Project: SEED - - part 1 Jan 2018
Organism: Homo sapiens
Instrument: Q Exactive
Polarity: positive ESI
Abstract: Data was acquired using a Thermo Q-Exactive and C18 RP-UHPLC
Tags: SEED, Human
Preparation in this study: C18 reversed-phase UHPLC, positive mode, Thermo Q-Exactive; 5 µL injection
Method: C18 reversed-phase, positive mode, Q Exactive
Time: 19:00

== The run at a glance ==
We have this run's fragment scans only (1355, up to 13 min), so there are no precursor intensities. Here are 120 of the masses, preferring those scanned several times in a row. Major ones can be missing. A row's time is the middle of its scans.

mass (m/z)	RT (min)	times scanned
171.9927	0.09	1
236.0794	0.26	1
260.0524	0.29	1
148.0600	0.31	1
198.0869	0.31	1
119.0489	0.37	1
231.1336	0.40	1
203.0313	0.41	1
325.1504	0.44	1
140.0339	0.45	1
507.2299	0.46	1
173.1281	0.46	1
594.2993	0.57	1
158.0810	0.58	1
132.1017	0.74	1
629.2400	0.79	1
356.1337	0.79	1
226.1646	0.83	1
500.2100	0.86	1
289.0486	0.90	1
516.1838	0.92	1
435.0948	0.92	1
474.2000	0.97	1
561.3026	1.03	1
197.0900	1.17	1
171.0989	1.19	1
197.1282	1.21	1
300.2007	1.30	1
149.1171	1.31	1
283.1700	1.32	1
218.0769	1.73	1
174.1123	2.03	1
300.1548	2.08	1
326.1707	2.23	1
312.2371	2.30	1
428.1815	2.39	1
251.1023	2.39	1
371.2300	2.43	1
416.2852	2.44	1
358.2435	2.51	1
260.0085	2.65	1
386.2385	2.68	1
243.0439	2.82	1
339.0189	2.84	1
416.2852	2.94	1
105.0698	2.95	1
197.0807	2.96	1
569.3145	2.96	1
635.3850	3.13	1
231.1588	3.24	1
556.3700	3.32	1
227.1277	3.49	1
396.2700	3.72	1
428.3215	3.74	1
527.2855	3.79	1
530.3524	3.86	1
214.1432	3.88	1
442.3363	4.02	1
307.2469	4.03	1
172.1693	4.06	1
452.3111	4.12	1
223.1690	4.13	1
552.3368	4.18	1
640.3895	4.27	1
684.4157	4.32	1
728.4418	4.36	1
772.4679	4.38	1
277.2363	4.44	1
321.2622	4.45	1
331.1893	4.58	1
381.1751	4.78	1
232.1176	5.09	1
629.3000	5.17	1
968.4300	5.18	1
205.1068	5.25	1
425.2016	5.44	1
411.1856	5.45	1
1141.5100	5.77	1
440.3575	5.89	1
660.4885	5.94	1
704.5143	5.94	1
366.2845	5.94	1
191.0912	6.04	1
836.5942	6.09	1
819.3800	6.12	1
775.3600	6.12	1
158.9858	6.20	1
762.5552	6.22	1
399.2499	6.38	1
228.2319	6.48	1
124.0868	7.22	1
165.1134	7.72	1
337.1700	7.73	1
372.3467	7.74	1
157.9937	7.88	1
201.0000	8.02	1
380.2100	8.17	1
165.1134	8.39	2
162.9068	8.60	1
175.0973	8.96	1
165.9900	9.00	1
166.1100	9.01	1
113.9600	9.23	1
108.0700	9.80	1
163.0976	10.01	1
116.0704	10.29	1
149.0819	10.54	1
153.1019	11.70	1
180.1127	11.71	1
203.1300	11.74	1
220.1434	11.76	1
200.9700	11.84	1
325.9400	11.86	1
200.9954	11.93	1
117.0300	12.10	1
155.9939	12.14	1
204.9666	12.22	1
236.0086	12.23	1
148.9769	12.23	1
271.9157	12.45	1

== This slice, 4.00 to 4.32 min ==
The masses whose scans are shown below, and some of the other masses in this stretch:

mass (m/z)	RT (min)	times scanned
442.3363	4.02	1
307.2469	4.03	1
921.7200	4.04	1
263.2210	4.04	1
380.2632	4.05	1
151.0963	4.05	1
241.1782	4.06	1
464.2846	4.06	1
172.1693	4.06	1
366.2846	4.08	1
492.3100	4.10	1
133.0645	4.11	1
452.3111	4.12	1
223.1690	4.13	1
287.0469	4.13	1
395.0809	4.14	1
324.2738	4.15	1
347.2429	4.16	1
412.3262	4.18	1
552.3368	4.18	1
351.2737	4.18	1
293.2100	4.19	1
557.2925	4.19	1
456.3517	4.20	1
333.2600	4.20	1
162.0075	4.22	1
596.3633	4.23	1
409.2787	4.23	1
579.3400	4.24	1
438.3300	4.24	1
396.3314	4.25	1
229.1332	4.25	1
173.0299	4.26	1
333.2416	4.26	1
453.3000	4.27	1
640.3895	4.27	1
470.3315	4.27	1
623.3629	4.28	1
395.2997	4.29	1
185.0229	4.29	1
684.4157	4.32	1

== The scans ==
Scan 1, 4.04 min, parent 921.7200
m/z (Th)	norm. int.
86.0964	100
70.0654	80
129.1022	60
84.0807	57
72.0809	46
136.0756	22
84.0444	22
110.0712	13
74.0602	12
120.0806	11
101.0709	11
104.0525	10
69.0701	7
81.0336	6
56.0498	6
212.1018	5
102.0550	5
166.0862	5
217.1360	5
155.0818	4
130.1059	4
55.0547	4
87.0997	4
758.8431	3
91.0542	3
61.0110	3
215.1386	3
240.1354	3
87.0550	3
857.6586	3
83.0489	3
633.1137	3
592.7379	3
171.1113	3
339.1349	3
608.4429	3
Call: Low-mass fragments fit 136.0756 C8H10NO+, 129.1022 C6H13N2O+, 120.0806 C8H10N+, 110.0712 C5H8N3+, 102.0550 C4H8NO2+, 101.0709 C4H9N2O+, 86.0964 C5H12N+, 84.0807 C5H10N+, 84.0444 C4H6NO+, 81.0336 C5H5O+, 74.0602 C3H8NO+, 72.0809 C4H10N+, 70.0654 C4H8N+, 69.0701 C5H9+, 56.0498 C3H6N+. Commonly read as 136.0756 (tyrosine immonium), 86.0964 (leucine or isoleucine immonium), 84.0807 (lysine or pipecolate immonium), though other structures fit.

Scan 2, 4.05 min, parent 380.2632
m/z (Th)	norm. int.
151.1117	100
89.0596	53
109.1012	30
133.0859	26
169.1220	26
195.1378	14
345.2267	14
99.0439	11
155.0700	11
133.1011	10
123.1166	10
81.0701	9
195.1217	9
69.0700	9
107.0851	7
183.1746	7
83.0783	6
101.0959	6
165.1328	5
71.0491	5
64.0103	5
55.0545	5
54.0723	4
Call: Ion formula probably C18H38NO7+. This ion alone may not settle the call. (p = 0.65).
Annotated peaks:
- 345.2267 C18H33O6+
- 195.1378 C12H19O2+
- 195.1217 C8H19O5+
- 183.1746 C12H23O+
- 169.1220 C10H17O2+
- 155.0700 C8H11O3+
- 151.1117 C10H15O+
- 133.1011 C10H13+
- 133.0859 C6H13O3+
- 123.1166 C9H15+
- 109.1012 C8H13+
- 107.0851 C8H11+
- 101.0959 C6H13O+
- 99.0439 C5H7O2+
- 89.0596 C4H9O2+
- 81.0701 C6H9+
- 71.0491 C4H7O+
- 69.0700 C5H9+
- 55.0545 C4H7+

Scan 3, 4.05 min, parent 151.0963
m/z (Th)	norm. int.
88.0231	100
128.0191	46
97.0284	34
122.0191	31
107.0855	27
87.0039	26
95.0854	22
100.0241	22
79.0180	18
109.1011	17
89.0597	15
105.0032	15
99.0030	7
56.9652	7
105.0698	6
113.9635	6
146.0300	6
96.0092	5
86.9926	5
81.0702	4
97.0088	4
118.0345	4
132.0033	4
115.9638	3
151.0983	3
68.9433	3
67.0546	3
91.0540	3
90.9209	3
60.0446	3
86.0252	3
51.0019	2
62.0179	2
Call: Likely formula C6H14O4 ([M+H]+, ion C6H15O4+). Some main peaks are unassigned, so the spectrum may be mixed.

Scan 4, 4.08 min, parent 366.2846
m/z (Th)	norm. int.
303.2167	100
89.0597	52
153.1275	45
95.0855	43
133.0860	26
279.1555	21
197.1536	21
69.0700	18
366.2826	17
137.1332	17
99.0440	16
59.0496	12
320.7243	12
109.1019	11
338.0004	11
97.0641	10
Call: Candidate ion formulas, none certain: C18H40NO6+ 0.81. If right, neutral C18H36O6, [M+NH4]+. Under C18H40NO6+: peaks explained: 303.2167 C16H31O5+, 197.1536 C12H21O2+, 153.1275 C10H17O+, 137.1332 C10H17+, 133.0860 C6H13O3+, 109.1019 C8H13+, 99.0440 C5H7O2+, 97.0641 C6H9O+, 95.0855 C7H11+, 89.0597 C4H9O2+, 69.0700 C5H9+, 59.0496 C3H7O+.

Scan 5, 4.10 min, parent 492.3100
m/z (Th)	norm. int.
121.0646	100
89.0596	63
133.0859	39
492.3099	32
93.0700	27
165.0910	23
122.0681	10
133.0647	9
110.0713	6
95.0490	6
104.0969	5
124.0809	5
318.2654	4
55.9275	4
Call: Low-mass fragments fit 133.0859 C6H13O3+, 121.0646 C8H9O+, 110.0713 C5H8N3+, 95.0490 C6H7O+, 93.0700 C7H9+, 89.0596 C4H9O2+. Commonly read as 133.0859 (polyethylene glycol unit), 89.0596 (polyethylene glycol unit), though other structures fit.

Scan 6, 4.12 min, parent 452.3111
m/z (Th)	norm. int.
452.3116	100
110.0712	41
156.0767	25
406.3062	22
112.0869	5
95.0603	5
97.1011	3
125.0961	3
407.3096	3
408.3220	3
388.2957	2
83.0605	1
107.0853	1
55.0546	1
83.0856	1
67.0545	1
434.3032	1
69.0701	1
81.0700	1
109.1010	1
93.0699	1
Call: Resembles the [M+H]+ spectrum of FA 14:1 amide of histidine (m/z 364.2595); the precursor differs by +C4H8O2. Formula C24H41N3O5, [M+H]+. The formula is firmer than the structure.
Annotated peaks:
- 452.3116 precursor
- 406.3062 C23H40N3O3+
- 156.0767 C6H10N3O2+
- 110.0712 C5H8N3+
- 95.0603 C5H7N2+
- 83.0605 C4H7N2+
- 69.0701 C5H9+

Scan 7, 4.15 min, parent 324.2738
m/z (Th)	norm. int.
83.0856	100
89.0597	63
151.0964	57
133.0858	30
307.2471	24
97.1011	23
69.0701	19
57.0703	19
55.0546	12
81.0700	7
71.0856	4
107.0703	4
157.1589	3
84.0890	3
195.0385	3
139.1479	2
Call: Likely formula C16H34O5 ([M+NH4]+, ion C16H38NO5+). (p = 0.98).
Annotated peaks:
- 307.2471 C16H35O5+
- 151.0964 C6H15O4+
- 133.0858 C6H13O3+
- 97.1011 C7H13+
- 89.0597 C4H9O2+
- 83.0856 C6H11+
- 81.0700 C6H9+
- 71.0856 C5H11+
- 69.0701 C5H9+
- 57.0703 C4H9+
- 55.0546 C4H7+
Ranked candidates for C16H34O5 [M+NH4]+:
- 10-[2-[2-(2-hydroxyethoxy)ethoxy]ethoxy]decan-1-ol, OCCCCCCCCCCOCCOCCOCCO (in silico), p=0.15
- 1-[2-[2-(2-hydroxyethoxy)ethoxy]ethoxy]decan-2-ol, CCCCCCCCC(O)COCCOCCOCCO, p=0.05
- something else, p=0.80

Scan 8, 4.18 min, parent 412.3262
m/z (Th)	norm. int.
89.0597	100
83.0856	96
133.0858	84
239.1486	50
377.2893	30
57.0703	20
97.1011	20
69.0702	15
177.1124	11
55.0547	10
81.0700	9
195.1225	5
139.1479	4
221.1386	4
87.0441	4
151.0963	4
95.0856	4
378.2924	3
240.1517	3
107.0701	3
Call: Likely formula C20H42O7 ([M+NH4]+, ion C20H46NO7+). (p = 0.99). Likely class: Organooxygen compounds.
Annotated peaks:
- 377.2893 C20H41O6+
- 239.1486 C10H23O6+
- 221.1386 C10H21O5+
- 195.1225 C8H19O5+
- 177.1124 C8H17O4+
- 139.1479 C10H19+
- 133.0858 C6H13O3+
- 97.1011 C7H13+
- 89.0597 C4H9O2+
- 87.0441 C4H7O2+
- 83.0856 C6H11+
- 81.0700 C6H9+
- 69.0702 C5H9+
- 57.0703 C4H9+
- 55.0547 C4H7+
Ranked candidates for C20H42O7 [M+NH4]+:
- OCCCCCCCCCCOCCOCCOCCOCCOCCO (in silico), p=0.09
- CCCCCCCCC(O)COCCOCCOCCOCCOCCO, p=0.07
- something else, p=0.84

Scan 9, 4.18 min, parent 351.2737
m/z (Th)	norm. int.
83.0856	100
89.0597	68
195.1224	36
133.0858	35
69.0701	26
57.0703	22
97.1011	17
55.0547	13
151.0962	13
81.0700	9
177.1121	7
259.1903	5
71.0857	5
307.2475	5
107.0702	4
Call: Likely formula C18H38O6 ([M+H]+, ion C18H39O6+). (p = 0.99). Likely class: Organooxygen compounds.
Annotated peaks:
- 307.2475 C16H35O5+
- 195.1224 C8H19O5+
- 177.1121 C8H17O4+
- 151.0962 C6H15O4+
- 133.0858 C6H13O3+
- 107.0702 C4H11O3+
- 97.1011 C7H13+
- 89.0597 C4H9O2+
- 83.0856 C6H11+
- 81.0700 C6H9+
- 71.0857 C5H11+
- 69.0701 C5H9+
- 57.0703 C4H9+
- 55.0547 C4H7+
Ranked candidates for C18H38O6 [M+H]+:
- OCCCCCCCCCCOCCOCCOCCOCCO (in silico), p=0.16
- 1-[2-[2-[2-(2-hydroxyethoxy)ethoxy]ethoxy]ethoxy]decan-2-ol, CCCCCCCCC(O)COCCOCCOCCOCCO, p=0.03
- something else, p=0.81

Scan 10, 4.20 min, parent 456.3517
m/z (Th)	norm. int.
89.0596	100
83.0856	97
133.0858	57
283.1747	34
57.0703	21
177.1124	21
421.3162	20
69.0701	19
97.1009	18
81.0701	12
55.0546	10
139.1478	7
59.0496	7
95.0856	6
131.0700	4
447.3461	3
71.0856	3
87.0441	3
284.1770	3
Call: Likely formula C22H46O8 ([M+NH4]+, ion C22H50NO8+). (p = 1.00). Likely class: Organooxygen compounds.
Annotated peaks:
- 421.3162 C22H45O7+
- 283.1747 C12H27O7+
- 177.1124 C8H17O4+
- 139.1478 C10H19+
- 133.0858 C6H13O3+
- 97.1009 C7H13+
- 95.0856 C7H11+
- 89.0596 C4H9O2+
- 83.0856 C6H11+
- 81.0701 C6H9+
- 69.0701 C5H9+
- 59.0496 C3H7O+
- 57.0703 C4H9+
- 55.0546 C4H7+

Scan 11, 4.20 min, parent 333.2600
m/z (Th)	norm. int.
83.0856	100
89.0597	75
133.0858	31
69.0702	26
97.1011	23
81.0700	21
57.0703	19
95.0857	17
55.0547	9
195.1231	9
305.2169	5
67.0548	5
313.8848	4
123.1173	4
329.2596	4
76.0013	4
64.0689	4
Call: Ion formula probably C18H37O5+. (p = 0.76).
Annotated peaks:
- 195.1231 C8H19O5+
- 123.1173 C9H15+
- 97.1011 C7H13+
- 95.0857 C7H11+
- 83.0856 C6H11+
- 81.0700 C6H9+
- 69.0702 C5H9+
- 67.0548 C5H7+
- 57.0703 C4H9+
- 55.0547 C4H7+

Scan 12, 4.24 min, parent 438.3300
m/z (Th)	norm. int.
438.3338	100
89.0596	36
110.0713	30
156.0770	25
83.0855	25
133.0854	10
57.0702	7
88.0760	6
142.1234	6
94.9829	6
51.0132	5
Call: Low-mass fragments fit 110.0713 C5H8N3+, 89.0596 C4H9O2+, 88.0760 C4H10NO+, 83.0855 C6H11+, 57.0702 C4H9+. Commonly read as 110.0713 (histidine immonium), 89.0596 (polyethylene glycol unit), though other structures fit.

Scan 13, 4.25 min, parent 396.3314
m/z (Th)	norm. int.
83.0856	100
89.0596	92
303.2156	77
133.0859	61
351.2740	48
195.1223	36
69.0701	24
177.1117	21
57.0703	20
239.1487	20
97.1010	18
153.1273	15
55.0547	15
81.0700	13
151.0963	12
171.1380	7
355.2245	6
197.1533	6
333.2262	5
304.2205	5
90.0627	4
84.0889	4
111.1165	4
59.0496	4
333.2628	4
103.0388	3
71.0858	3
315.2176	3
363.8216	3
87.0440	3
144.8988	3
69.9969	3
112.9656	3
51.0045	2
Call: Likely formula C20H42O6 ([M+NH4]+, ion C20H46NO6+). (p = 0.96). Likely class: Organooxygen compounds.
Annotated peaks:
- 351.2740 C18H39O6+
- 239.1487 C10H23O6+
- 197.1533 C12H21O2+
- 195.1223 C8H19O5+
- 177.1117 C8H17O4+
- 171.1380 C10H19O2+
- 153.1273 C10H17O+
- 151.0963 C6H15O4+
- 133.0859 C6H13O3+
- 97.1010 C7H13+
- 89.0596 C4H9O2+
- 83.0856 C6H11+
- 81.0700 C6H9+
- 69.0701 C5H9+
- 57.0703 C4H9+
- 55.0547 C4H7+
Ranked candidates for C20H42O6 [M+NH4]+:
- 2-[2-[2-[2-(2-decoxyethoxy)ethoxy]ethoxy]ethoxy]ethanol, CCCCCCCCCCOCCOCCOCCOCCOCCO, p=0.10
- OCCCCCCCCCCCCOCCOCCOCCOCCO, p=0.08
- something else, p=0.82

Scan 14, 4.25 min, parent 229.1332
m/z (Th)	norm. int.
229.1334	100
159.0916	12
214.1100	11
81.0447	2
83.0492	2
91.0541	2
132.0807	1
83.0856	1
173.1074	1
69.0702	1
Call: Likely formula C14H16N2O ([M+H]+, ion C14H17N2O+). (p = 0.97).
Annotated peaks:
- 229.1334 precursor
- 214.1100 C13H14N2O+•
- 173.1074 C11H13N2+
- 159.0916 C10H11N2+
- 132.0807 C9H10N+
- 91.0541 C7H7+
- 83.0856 C6H11+
- 83.0492 C5H7O+
- 81.0447 C4H5N2+
- 69.0702 C5H9+
Ranked candidates for C14H16N2O [M+H]+:
- Aureusimine B, CC(C)c1ncc(Cc2ccccc2)[nH]c1=O, p=0.19
- something else, p=0.81

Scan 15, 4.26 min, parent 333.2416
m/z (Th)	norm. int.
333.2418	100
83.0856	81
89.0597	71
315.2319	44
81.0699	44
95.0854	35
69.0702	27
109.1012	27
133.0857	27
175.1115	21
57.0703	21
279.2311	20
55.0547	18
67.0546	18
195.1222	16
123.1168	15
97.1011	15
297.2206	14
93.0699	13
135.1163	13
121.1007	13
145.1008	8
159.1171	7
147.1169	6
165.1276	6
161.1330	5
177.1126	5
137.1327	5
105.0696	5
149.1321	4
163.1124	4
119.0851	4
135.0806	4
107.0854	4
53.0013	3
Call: Ion formula C21H33O3+; adduct and structure open. (p = 0.99).
Annotated peaks:
- 333.2418 precursor
- 315.2319 C21H31O2+
- 297.2206 C21H29O+
- 279.2311 C18H31O2+
- 175.1115 C12H15O+
- 165.1276 C11H17O+
- 163.1124 C11H15O+
- 161.1330 C12H17+
- 159.1171 C12H15+
- 149.1321 C11H17+
- 147.1169 C11H15+
- 145.1008 C11H13+
- 137.1327 C10H17+
- 135.1163 C10H15+
- 135.0806 C9H11O+
- 123.1168 C9H15+
- 121.1007 C9H13+
- 119.0851 C9H11+
- 109.1012 C8H13+
- 107.0854 C8H11+
- 105.0696 C8H9+
- 97.1011 C7H13+
- 95.0854 C7H11+
- 93.0699 C7H9+
- 83.0856 C6H11+
- 81.0699 C6H9+
- 69.0702 C5H9+
- 67.0546 C5H7+
- 57.0703 C4H9+
- 55.0547 C4H7+

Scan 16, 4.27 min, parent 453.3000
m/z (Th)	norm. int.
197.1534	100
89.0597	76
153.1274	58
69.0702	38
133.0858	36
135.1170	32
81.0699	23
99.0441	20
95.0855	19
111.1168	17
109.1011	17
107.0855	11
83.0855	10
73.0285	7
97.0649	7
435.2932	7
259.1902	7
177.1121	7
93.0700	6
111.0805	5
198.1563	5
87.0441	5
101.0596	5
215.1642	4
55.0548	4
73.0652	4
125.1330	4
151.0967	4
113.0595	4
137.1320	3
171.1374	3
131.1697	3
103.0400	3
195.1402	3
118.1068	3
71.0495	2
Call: Ion formula probably C29H41O4+. (p = 0.59).
Annotated peaks:
- 259.1902 C14H27O4+
- 215.1642 C12H23O3+
- 197.1534 C12H21O2+
- 153.1274 C10H17O+
- 135.1170 C10H15+
- 111.1168 C8H15+
- 111.0805 C7H11O+
- 109.1011 C8H13+
- 107.0855 C8H11+
- 101.0596 C5H9O2+
- 99.0441 C5H7O2+
- 97.0649 C6H9O+
- 95.0855 C7H11+
- 93.0700 C7H9+
- 87.0441 C4H7O2+
- 83.0855 C6H11+
- 81.0699 C6H9+
- 73.0285 C3H5O2+
- 69.0702 C5H9+
- 55.0548 C4H7+

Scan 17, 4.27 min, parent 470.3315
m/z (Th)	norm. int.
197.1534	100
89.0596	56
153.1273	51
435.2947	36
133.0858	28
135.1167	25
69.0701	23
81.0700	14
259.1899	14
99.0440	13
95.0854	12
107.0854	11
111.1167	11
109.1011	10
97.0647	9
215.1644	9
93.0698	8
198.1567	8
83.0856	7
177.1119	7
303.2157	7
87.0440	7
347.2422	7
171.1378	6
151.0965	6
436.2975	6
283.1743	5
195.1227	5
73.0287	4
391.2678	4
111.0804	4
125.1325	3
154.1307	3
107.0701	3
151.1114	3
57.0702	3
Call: Likely formula C22H44O9 ([M+NH4]+, ion C22H48NO9+). (p = 0.98).
Annotated peaks:
- 435.2947 C22H43O8+
- 391.2678 C20H39O7+
- 283.1743 C12H27O7+
- 215.1644 C12H23O3+
- 197.1534 C12H21O2+
- 195.1227 C8H19O5+
- 177.1119 C8H17O4+
- 171.1378 C10H19O2+
- 153.1273 C10H17O+
- 151.0965 C6H15O4+
- 135.1167 C10H15+
- 133.0858 C6H13O3+
- 111.1167 C8H15+
- 109.1011 C8H13+
- 107.0854 C8H11+
- 99.0440 C5H7O2+
- 97.0647 C6H9O+
- 95.0854 C7H11+
- 93.0698 C7H9+
- 89.0596 C4H9O2+
- 87.0440 C4H7O2+
- 83.0856 C6H11+
- 81.0700 C6H9+
- 73.0287 C3H5O2+
- 69.0701 C5H9+
Ranked candidates for C22H44O9 [M+NH4]+:
- O=C(CCCCCCCCCO)OCCOCCOCCOCCOCCOCCO (in silico), p=0.12
- something else, p=0.88

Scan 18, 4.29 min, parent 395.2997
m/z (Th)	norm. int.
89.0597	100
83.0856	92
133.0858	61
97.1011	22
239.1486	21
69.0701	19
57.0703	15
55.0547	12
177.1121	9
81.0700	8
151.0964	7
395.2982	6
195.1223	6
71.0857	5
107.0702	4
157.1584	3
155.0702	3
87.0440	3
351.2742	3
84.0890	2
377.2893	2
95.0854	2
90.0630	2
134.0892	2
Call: Likely formula C20H42O7 ([M+H]+, ion C20H43O7+). (p = 0.98). Likely class: Organooxygen compounds.
Annotated peaks:
- 395.2982 precursor
- 239.1486 C10H23O6+
- 195.1223 C8H19O5+
- 177.1121 C8H17O4+
- 151.0964 C6H15O4+
- 133.0858 C6H13O3+
- 107.0702 C4H11O3+
- 97.1011 C7H13+
- 89.0597 C4H9O2+
- 83.0856 C6H11+
- 81.0700 C6H9+
- 71.0857 C5H11+
- 69.0701 C5H9+
- 57.0703 C4H9+
- 55.0547 C4H7+
Ranked candidates for C20H42O7 [M+H]+:
- OCCCCCCCCCCOCCOCCOCCOCCOCCO (in silico), p=0.16
- CCCCCCCCC(O)COCCOCCOCCOCCOCCO, p=0.04
- something else, p=0.80

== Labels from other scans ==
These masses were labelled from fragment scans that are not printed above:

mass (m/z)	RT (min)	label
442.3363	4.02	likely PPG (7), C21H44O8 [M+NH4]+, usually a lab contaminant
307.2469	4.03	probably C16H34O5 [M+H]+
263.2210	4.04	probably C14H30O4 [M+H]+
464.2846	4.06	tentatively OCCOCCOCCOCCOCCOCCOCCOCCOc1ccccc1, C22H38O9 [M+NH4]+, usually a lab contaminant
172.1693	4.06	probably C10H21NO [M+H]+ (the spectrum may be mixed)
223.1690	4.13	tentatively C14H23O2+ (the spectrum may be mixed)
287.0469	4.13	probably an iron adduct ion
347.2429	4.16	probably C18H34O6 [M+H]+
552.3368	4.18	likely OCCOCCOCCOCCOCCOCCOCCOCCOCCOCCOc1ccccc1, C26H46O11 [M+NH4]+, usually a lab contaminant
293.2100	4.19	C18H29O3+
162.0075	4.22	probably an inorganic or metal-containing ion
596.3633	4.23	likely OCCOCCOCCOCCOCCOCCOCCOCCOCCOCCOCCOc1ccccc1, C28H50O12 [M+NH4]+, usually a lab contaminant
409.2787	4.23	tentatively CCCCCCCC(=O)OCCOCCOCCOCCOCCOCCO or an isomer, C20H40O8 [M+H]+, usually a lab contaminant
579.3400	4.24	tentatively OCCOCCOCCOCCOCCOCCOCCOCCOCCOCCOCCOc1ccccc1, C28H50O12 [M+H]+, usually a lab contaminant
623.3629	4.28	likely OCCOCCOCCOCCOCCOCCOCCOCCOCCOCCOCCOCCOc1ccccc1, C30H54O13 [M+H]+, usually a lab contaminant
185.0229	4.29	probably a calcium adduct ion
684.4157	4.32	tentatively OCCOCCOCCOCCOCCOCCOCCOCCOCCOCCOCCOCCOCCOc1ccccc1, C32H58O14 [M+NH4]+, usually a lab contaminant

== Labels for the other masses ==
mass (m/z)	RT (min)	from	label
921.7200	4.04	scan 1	unassigned
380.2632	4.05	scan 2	tentatively C18H38NO7+
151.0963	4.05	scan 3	probably C6H14O4 [M+H]+ (the spectrum may be mixed)
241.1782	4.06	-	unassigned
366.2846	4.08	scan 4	unassigned
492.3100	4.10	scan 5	unassigned
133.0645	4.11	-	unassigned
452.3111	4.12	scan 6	probably C24H41N3O5 [M+H]+
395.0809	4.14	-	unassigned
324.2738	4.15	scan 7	probably C16H34O5 [M+NH4]+
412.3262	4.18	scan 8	probably C20H42O7 [M+NH4]+, in a PEG-type series, so probably a contaminant
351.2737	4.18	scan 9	probably C18H38O6 [M+H]+
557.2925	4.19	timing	probably [M+Na]+ of the molecule that gives 552.3368 (likely OCCOCCOCCOCCOCCOCCOCCOCCOCCOCCOc1ccccc1), usually a lab contaminant
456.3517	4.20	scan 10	probably C22H46O8 [M+NH4]+, in a PEG-type series, so probably a contaminant
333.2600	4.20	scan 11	tentatively C18H37O5+
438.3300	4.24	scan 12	unassigned
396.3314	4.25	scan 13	probably C20H42O6 [M+NH4]+
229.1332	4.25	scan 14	probably C14H16N2O [M+H]+
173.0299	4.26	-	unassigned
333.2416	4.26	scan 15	C21H33O3+
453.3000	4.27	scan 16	tentatively C29H41O4+
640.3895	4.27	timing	probably [M+NH4]+ of the molecule that gives 623.3629 (C30H54O13), usually a lab contaminant
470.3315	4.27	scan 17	probably C22H44O9 [M+NH4]+
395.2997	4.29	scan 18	probably C20H42O7 [M+H]+

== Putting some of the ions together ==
- At 4.18 min, 2 masses probably come from one molecule, likely OCCOCCOCCOCCOCCOCCOCCOCCOCCOCCOc1ccccc1 (C26H46O11), usually a lab contaminant: 552.3368 [M+NH4]+ and 557.2925 [M+Na]+.
- At 4.28 min, 2 masses probably come from one molecule, likely OCCOCCOCCOCCOCCOCCOCCOCCOCCOCCOCCOCCOc1ccccc1 (C30H54O13), usually a lab contaminant: 623.3629 [M+H]+ and 640.3895 [M+NH4]+.